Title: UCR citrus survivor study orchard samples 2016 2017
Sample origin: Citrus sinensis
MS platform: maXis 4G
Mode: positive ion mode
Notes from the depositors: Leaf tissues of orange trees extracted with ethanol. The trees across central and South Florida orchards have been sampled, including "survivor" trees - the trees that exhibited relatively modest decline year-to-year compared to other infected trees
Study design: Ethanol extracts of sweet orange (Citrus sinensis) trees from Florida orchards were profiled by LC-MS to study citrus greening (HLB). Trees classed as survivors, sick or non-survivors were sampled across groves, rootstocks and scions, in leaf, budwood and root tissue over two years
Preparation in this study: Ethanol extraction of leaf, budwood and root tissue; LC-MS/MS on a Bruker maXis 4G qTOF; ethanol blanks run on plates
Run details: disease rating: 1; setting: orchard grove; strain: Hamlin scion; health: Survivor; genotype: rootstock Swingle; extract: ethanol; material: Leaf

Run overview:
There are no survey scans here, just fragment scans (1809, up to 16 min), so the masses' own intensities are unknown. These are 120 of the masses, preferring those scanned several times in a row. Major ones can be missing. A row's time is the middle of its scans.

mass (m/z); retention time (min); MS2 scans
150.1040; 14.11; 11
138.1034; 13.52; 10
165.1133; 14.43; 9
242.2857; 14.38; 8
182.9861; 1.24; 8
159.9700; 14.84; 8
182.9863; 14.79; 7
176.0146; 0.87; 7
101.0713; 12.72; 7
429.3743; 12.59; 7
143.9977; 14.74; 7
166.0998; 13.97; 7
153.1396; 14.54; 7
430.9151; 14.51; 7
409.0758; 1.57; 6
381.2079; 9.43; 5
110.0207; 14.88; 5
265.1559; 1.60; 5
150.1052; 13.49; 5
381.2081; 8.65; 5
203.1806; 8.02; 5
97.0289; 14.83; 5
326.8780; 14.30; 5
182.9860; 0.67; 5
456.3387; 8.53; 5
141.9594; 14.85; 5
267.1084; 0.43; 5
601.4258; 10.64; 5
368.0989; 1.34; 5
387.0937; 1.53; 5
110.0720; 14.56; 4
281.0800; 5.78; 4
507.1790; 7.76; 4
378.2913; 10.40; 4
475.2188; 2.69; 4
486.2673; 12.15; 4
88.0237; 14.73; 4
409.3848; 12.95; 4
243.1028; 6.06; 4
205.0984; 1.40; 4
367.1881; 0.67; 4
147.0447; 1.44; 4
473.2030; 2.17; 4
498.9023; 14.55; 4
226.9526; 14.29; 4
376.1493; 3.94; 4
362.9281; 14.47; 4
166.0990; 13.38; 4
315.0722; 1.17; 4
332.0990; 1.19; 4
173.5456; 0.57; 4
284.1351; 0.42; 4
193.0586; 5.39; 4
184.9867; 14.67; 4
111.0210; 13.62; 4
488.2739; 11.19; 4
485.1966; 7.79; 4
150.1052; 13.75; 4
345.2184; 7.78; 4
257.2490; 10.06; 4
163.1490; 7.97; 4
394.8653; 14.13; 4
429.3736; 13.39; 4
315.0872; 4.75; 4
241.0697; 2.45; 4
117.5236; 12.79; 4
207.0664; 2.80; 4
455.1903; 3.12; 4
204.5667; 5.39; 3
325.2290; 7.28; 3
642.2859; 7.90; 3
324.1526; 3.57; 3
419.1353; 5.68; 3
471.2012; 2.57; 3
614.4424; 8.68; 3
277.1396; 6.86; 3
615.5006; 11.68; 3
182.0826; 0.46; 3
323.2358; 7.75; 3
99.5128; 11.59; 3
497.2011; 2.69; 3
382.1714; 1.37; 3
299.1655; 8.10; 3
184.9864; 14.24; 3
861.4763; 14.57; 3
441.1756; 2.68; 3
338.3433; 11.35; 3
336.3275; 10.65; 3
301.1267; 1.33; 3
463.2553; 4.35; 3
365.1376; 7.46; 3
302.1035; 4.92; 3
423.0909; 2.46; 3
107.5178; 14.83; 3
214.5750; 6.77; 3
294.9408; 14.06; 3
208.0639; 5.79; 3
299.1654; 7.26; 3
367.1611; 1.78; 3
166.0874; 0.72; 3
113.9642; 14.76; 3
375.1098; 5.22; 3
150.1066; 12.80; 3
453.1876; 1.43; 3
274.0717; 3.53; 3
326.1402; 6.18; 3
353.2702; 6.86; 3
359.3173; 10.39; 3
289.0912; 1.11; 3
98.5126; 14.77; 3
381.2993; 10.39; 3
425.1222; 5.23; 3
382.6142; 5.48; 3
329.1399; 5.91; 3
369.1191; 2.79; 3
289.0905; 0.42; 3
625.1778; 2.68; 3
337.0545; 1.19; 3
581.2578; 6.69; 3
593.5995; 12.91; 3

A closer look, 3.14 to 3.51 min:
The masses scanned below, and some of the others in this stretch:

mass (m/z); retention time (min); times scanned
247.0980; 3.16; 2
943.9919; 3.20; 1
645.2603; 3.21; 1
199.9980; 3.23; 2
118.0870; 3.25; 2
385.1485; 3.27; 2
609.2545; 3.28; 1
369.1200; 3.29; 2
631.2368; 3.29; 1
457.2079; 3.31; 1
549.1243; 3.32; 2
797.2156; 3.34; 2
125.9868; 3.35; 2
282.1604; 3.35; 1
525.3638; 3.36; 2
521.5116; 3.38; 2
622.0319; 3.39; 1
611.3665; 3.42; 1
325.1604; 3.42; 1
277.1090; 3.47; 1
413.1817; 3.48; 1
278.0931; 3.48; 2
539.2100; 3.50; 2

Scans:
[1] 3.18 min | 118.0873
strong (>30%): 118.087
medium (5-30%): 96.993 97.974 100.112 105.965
The ion is C5H12NO2+. This scan alone may not settle the call.

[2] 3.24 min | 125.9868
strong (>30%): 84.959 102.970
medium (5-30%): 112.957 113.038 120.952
Ion formula probably C3H6Cl2N+. This scan alone may not settle the call.
Assigned peaks:
- 84.959 CH3Cl2+

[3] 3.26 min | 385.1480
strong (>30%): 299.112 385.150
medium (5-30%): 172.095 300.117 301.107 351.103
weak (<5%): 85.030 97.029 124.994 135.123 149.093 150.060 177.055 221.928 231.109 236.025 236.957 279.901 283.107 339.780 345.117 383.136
Ion formula probably C22H25O4S+. This scan alone may not settle the call.

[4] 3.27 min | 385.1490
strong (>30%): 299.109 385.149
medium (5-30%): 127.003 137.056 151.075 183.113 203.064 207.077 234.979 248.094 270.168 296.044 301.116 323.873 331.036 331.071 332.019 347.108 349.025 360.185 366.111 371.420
[M+H]+ of C22H24O4S; a weak lead is Elafibranor, CSc1ccc(C(=O)C=Cc2cc(C)c(OC(C)(C)C(=O)O)c(C)c2)cc1 or something close to it. This scan alone may not settle the call.
Assigned peaks:
- 127.003 C5H3O4+
- 151.075 C9H11O2+
- 299.109 C18H19O2S+
- 385.149 C22H25O4S+ precursor
Ranked candidates for C22H24O4S [M+H]+:
- Elafibranor, CSc1ccc(C(=O)C=Cc2cc(C)c(OC(C)(C)C(=O)O)c(C)c2)cc1, p=0.34
- other, p=0.66

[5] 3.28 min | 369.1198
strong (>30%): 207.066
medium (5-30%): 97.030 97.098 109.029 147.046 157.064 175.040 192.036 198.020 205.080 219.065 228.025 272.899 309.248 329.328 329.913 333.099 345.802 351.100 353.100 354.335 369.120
Ion C17H21O9+, likely [M+H]+ of C17H20O9; structure open.
Assigned peaks:
- 109.029 C6H5O2+
- 157.064 C11H9O+
- 175.040 C10H7O3+
- 207.066 C11H11O4+
- 219.065 C12H11O4+
- 333.099 C17H17O7+
- 369.120 C17H21O9+ precursor

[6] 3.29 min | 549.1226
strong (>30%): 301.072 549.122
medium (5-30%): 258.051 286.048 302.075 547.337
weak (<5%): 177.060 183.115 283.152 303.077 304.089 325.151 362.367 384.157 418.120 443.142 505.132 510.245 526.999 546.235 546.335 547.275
[M+H]+ of C25H24O14; a weak lead is Luteolin 4'-methyl ether 7-(6''-malonylglucoside), COc1ccc(-c2cc(=O)c3c(O)cc(OC4OC(COC(=O)CC(=O)O)C(O)C(O)C4O)cc3o2)cc1O or something close to it.
Assigned peaks:
- 301.072 C16H13O6+
- 549.122 C25H25O14+ precursor
Ranked candidates:
- Luteolin 4'-methyl ether 7-(6''-malonylglucoside), COc1ccc(-c2cc(=O)c3c(O)cc(OC4OC(COC(=O)CC(=O)O)C(O)C(O)C4O)cc3o2)cc1O as [M+H]+, p=0.17
- Chrysoeriol 7-O-(6''-malonyl-glucoside), COc1cc(-c2cc(=O)c3c(O)cc(OC4OC(COC(=O)CC(=O)O)C(O)C(O)C4O)cc3o2)ccc1O as [M+H]+, p=0.06
- Peonidin 3-(6''-malonyl-glucoside), COc1cc(-c2[o+]c3cc(O)cc(O)c3cc2OC2OC(COC(=O)CC(=O)O)C(O)C(O)C2O)ccc1O as [M]+, p=0.05
- other, p=0.72

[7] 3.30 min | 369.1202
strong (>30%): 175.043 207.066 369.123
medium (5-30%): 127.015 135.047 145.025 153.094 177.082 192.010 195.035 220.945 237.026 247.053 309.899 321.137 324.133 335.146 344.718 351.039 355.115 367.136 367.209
The ion is C17H21O9+. This scan alone may not settle the call.

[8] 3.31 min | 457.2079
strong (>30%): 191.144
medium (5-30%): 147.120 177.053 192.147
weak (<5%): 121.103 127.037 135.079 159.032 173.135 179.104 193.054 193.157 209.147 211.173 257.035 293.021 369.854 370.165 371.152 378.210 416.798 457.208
The ion is C22H33O10+. This scan alone may not settle the call.
Assigned peaks:
- 177.053 C10H9O3+
- 191.144 C13H19O+
- 457.208 C22H33O10+ precursor

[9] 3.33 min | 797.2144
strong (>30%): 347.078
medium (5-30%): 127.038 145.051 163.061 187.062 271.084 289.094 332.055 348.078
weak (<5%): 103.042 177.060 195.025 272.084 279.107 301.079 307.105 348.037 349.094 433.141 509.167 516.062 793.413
Ion C35H41O21+, likely [M+H]+ of C35H40O21; structure open.
Assigned peaks:
- 127.038 C6H7O3+
- 163.061 C6H11O5+
- 289.094 C12H17O8+
- 347.078 C17H15O8+

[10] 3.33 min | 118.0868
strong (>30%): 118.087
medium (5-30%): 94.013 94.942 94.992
Ion formula probably C5H12NO2+.

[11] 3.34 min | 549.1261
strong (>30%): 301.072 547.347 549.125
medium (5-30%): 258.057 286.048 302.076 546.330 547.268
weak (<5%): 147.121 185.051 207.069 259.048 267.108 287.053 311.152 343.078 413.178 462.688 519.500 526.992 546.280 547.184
The ion is C25H25O14+. This scan alone may not settle the call.
Assigned peaks:
- 301.072 C16H13O6+
- 549.125 C25H25O14+ precursor
Ranked candidates for C25H24O14 [M+H]+:
- COc1c(OC2OC(COC(=O)CC(=O)O)C(O)C(O)C2O)cc2occ(-c3ccc(O)cc3)c(=O)c2c1O, p=0.15
- COc1c(OC2OC(COC(=O)CC(=O)O)C(O)C(O)C2O)cc2oc(-c3ccc(O)cc3)cc(=O)c2c1O, p=0.15
- Chrysoeriol 7-O-(6''-malonyl-glucoside), COc1cc(-c2cc(=O)c3c(O)cc(OC4OC(COC(=O)CC(=O)O)C(O)C(O)C4O)cc3o2)ccc1O, p=0.09
- Luteolin 4'-methyl ether 7-(6''-malonylglucoside), COc1ccc(-c2cc(=O)c3c(O)cc(OC4OC(COC(=O)CC(=O)O)C(O)C(O)C4O)cc3o2)cc1O, p=0.03
- other, p=0.58

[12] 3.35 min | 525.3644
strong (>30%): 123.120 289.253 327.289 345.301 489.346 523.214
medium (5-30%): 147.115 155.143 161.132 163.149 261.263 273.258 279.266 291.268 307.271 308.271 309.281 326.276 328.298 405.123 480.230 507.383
Ion formula probably C26H53O10+. This scan alone may not settle the call.

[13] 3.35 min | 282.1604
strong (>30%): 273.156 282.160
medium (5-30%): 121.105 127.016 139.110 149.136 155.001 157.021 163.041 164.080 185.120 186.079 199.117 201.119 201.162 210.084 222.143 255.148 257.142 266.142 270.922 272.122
Precursor loses HCN to 255.148. No formula scored well. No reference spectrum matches.

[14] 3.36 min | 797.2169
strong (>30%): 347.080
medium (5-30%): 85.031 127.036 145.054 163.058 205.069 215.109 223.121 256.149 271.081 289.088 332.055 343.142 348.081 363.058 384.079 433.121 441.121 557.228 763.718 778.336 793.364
Ion formula probably C35H41O21+. This scan alone may not settle the call.
Assigned peaks:
- 205.069 C8H13O6+
- 271.081 C12H15O7+
- 347.080 C10H19O13+
- 363.058 C13H15O12+

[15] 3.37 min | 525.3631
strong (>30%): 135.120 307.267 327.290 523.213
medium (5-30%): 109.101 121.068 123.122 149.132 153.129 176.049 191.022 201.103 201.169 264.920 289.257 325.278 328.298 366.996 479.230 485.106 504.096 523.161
Ion formula probably C26H53O10+. This scan alone may not settle the call. Some main peaks are unassigned, so the spectrum may be mixed.

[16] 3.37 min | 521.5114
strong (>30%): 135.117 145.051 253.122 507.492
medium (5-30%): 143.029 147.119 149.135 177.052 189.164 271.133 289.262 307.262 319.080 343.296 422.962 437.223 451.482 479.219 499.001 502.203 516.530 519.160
Low-mass fragments fit 135.117 C10H15+. No formula scored well. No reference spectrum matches.

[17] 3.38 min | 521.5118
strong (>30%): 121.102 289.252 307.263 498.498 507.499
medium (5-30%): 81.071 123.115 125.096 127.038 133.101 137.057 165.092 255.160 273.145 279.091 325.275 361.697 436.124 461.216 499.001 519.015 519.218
Low-mass fragments fit 133.101 C10H13+, 121.102 C9H13+, 81.071 C6H9+. No formula scored well. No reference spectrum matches.

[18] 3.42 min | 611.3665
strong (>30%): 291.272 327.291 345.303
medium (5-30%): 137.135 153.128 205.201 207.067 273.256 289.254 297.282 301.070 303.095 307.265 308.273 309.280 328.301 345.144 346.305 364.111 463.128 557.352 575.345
Precursor loses 2 H2O to 575.345. Low-mass fragments fit 153.128 C10H17O+. No formula scored well. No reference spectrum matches.

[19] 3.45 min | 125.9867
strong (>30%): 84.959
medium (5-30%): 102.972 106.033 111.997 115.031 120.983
Reads as calcium adduct ion (CaC3H4NO2+).

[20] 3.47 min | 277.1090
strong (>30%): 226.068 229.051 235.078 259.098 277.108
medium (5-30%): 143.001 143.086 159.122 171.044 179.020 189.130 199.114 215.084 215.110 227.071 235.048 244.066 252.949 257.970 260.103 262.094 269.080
Ion formula probably C15H17O5+. This scan alone may not settle the call. Some main peaks are unassigned, so the spectrum may be mixed.

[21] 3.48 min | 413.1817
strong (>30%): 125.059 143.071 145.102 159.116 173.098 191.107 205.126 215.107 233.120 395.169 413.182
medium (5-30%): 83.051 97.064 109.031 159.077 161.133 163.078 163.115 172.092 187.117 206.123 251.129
Ion formula probably C20H29O9+.
Assigned peaks:
- 97.064 C6H9O+
- 125.059 C7H9O2+
- 143.071 C7H11O3+
- 145.102 C11H13+
- 159.116 C12H15+
- 161.133 C12H17+
- 191.107 C12H15O2+
- 215.107 C14H15O2+
- 251.129 C14H19O4+
- 395.169 C20H27O8+
- 413.182 C20H29O9+ precursor

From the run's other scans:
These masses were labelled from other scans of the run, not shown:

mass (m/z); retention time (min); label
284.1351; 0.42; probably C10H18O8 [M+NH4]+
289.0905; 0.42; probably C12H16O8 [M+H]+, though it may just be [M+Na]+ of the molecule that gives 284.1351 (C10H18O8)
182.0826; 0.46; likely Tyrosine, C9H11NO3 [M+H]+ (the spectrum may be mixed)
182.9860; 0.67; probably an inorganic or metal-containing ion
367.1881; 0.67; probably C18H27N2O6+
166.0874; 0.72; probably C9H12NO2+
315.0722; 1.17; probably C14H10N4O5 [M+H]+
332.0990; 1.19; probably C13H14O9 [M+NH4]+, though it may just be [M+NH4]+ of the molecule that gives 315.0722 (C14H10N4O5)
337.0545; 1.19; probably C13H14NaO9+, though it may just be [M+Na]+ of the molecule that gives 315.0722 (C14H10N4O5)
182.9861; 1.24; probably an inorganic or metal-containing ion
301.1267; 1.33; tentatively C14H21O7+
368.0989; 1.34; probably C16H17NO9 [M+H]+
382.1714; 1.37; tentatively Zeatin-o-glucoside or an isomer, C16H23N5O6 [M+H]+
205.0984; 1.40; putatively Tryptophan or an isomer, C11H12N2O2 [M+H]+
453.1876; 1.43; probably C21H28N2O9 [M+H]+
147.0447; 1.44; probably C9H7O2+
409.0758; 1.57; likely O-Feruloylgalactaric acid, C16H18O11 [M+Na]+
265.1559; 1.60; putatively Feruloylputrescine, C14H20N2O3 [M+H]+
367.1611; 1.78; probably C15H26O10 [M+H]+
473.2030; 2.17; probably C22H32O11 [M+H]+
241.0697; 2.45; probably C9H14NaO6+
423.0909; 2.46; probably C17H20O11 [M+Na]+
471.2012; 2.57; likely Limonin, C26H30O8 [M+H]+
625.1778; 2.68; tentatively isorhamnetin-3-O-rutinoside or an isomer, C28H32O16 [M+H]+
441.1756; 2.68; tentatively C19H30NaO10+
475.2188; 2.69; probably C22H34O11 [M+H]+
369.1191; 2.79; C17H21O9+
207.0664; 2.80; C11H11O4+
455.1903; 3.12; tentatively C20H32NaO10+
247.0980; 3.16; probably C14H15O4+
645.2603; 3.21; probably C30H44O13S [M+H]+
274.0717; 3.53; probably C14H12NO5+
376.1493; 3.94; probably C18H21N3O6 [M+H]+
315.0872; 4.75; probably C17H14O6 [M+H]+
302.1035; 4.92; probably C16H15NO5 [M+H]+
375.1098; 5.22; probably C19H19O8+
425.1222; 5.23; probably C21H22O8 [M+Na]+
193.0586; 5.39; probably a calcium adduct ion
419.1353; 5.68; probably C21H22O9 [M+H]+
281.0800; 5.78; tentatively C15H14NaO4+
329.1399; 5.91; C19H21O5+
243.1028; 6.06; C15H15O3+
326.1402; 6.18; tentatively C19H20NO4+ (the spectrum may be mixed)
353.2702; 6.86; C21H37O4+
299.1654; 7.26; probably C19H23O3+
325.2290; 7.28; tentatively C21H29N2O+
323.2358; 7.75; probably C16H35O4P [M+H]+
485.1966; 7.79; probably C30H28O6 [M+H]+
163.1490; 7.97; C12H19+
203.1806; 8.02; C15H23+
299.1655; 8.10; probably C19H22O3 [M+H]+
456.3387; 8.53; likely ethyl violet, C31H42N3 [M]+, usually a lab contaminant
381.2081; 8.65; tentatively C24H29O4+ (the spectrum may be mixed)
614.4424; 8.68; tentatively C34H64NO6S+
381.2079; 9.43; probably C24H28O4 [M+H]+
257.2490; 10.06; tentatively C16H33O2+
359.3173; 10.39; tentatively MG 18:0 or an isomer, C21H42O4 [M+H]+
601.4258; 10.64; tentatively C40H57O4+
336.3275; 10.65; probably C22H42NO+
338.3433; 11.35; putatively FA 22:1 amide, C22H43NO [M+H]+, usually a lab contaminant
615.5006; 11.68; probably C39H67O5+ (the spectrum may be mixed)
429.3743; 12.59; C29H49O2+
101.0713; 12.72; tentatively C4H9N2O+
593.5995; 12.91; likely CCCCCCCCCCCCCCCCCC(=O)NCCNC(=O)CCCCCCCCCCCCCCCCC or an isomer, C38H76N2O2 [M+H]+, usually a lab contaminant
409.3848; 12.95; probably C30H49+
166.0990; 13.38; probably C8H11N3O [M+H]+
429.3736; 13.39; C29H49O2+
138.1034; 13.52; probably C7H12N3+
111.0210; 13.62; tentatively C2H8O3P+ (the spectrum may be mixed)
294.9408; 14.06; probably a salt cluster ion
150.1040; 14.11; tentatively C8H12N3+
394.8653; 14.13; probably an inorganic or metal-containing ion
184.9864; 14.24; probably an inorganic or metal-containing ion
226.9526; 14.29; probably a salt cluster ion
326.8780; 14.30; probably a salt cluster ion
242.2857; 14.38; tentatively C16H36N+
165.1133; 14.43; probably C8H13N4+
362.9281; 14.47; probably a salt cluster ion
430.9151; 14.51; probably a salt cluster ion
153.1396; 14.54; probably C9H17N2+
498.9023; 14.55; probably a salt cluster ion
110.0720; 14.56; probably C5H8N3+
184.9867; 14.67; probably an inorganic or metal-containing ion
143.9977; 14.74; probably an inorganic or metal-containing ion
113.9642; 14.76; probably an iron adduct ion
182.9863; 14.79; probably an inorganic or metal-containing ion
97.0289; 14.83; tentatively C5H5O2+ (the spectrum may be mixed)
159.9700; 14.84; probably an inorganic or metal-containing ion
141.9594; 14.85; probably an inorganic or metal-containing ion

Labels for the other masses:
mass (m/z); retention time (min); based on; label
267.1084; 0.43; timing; probably [M+H]+ of the molecule that gives 284.1351 (C10H18O8)
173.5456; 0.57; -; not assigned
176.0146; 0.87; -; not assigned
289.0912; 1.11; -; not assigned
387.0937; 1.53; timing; probably [M+H]+ of the molecule that gives 409.0758 (likely O-Feruloylgalactaric acid)
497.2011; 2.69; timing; probably [M+Na]+ of the molecule that gives 475.2188 (C22H34O11)
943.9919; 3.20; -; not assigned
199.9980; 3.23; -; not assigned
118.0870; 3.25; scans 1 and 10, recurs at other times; probably C5H12NO2+ (perhaps background, or a peak's tail)
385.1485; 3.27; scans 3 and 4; tentatively Elafibranor or an isomer, C22H24O4S [M+H]+
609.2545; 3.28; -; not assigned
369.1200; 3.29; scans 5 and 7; probably C17H20O9 [M+H]+
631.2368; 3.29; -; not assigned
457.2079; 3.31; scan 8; probably C22H33O10+
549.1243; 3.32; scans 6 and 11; tentatively Luteolin 4'-methyl ether 7-(6''-malonylglucoside) or an isomer, C25H24O14 [M+H]+
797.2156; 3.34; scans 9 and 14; probably C35H40O21 [M+H]+
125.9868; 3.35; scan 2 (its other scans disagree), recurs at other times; tentatively C3H6Cl2N+ (perhaps background, or a peak's tail)
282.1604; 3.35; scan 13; not assigned
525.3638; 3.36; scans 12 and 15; tentatively C26H53O10+
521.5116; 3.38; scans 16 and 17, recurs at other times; not assigned (perhaps background, or a peak's tail)
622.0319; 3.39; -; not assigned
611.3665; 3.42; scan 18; not assigned
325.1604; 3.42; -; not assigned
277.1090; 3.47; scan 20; tentatively C15H17O5+ (the spectrum may be mixed)
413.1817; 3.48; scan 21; tentatively C20H29O9+
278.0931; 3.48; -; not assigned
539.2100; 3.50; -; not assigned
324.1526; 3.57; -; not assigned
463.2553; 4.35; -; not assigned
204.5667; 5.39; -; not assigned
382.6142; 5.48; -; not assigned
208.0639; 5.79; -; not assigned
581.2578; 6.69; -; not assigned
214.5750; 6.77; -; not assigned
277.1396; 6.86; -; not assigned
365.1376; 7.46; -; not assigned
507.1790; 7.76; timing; probably [M+Na]+ of the molecule that gives 485.1966 (C30H28O6)
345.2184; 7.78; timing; probably [M+Na]+ of the molecule that gives 323.2358 (C16H35O4P)
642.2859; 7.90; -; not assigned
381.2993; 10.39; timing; probably [M+Na]+ of the molecule that gives 359.3173 (tentatively MG 18:0 or an isomer)
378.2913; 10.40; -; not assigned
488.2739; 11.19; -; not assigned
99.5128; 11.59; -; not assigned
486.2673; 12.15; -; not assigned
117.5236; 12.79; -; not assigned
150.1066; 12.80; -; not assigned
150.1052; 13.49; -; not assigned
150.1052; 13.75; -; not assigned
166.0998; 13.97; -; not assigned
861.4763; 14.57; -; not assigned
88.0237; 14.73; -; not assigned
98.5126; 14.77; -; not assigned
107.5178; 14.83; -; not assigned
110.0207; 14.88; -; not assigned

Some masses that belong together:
- At 0.42 min, 2 masses probably come from one molecule, C10H18O8: 284.1351 [M+NH4]+ and 267.1084 [M+H]+.
- At 1.57 min, 2 masses probably come from one molecule, likely O-Feruloylgalactaric acid (C16H18O11): 409.0758 [M+Na]+ and 387.0937 [M+H]+.
- At 2.69 min, 2 masses probably come from one molecule, C22H34O11: 475.2188 [M+H]+ and 497.2011 [M+Na]+.
- At 7.75 min, 2 masses probably come from one molecule, C16H35O4P: 323.2358 [M+H]+ and 345.2184 [M+Na]+.
- At 7.79 min, 2 masses probably come from one molecule, C30H28O6: 485.1966 [M+H]+ and 507.1790 [M+Na]+.
- At 10.39 min, 2 masses probably come from one molecule, tentatively MG 18:0 or an isomer (C21H42O4): 359.3173 [M+H]+ and 381.2993 [M+Na]+.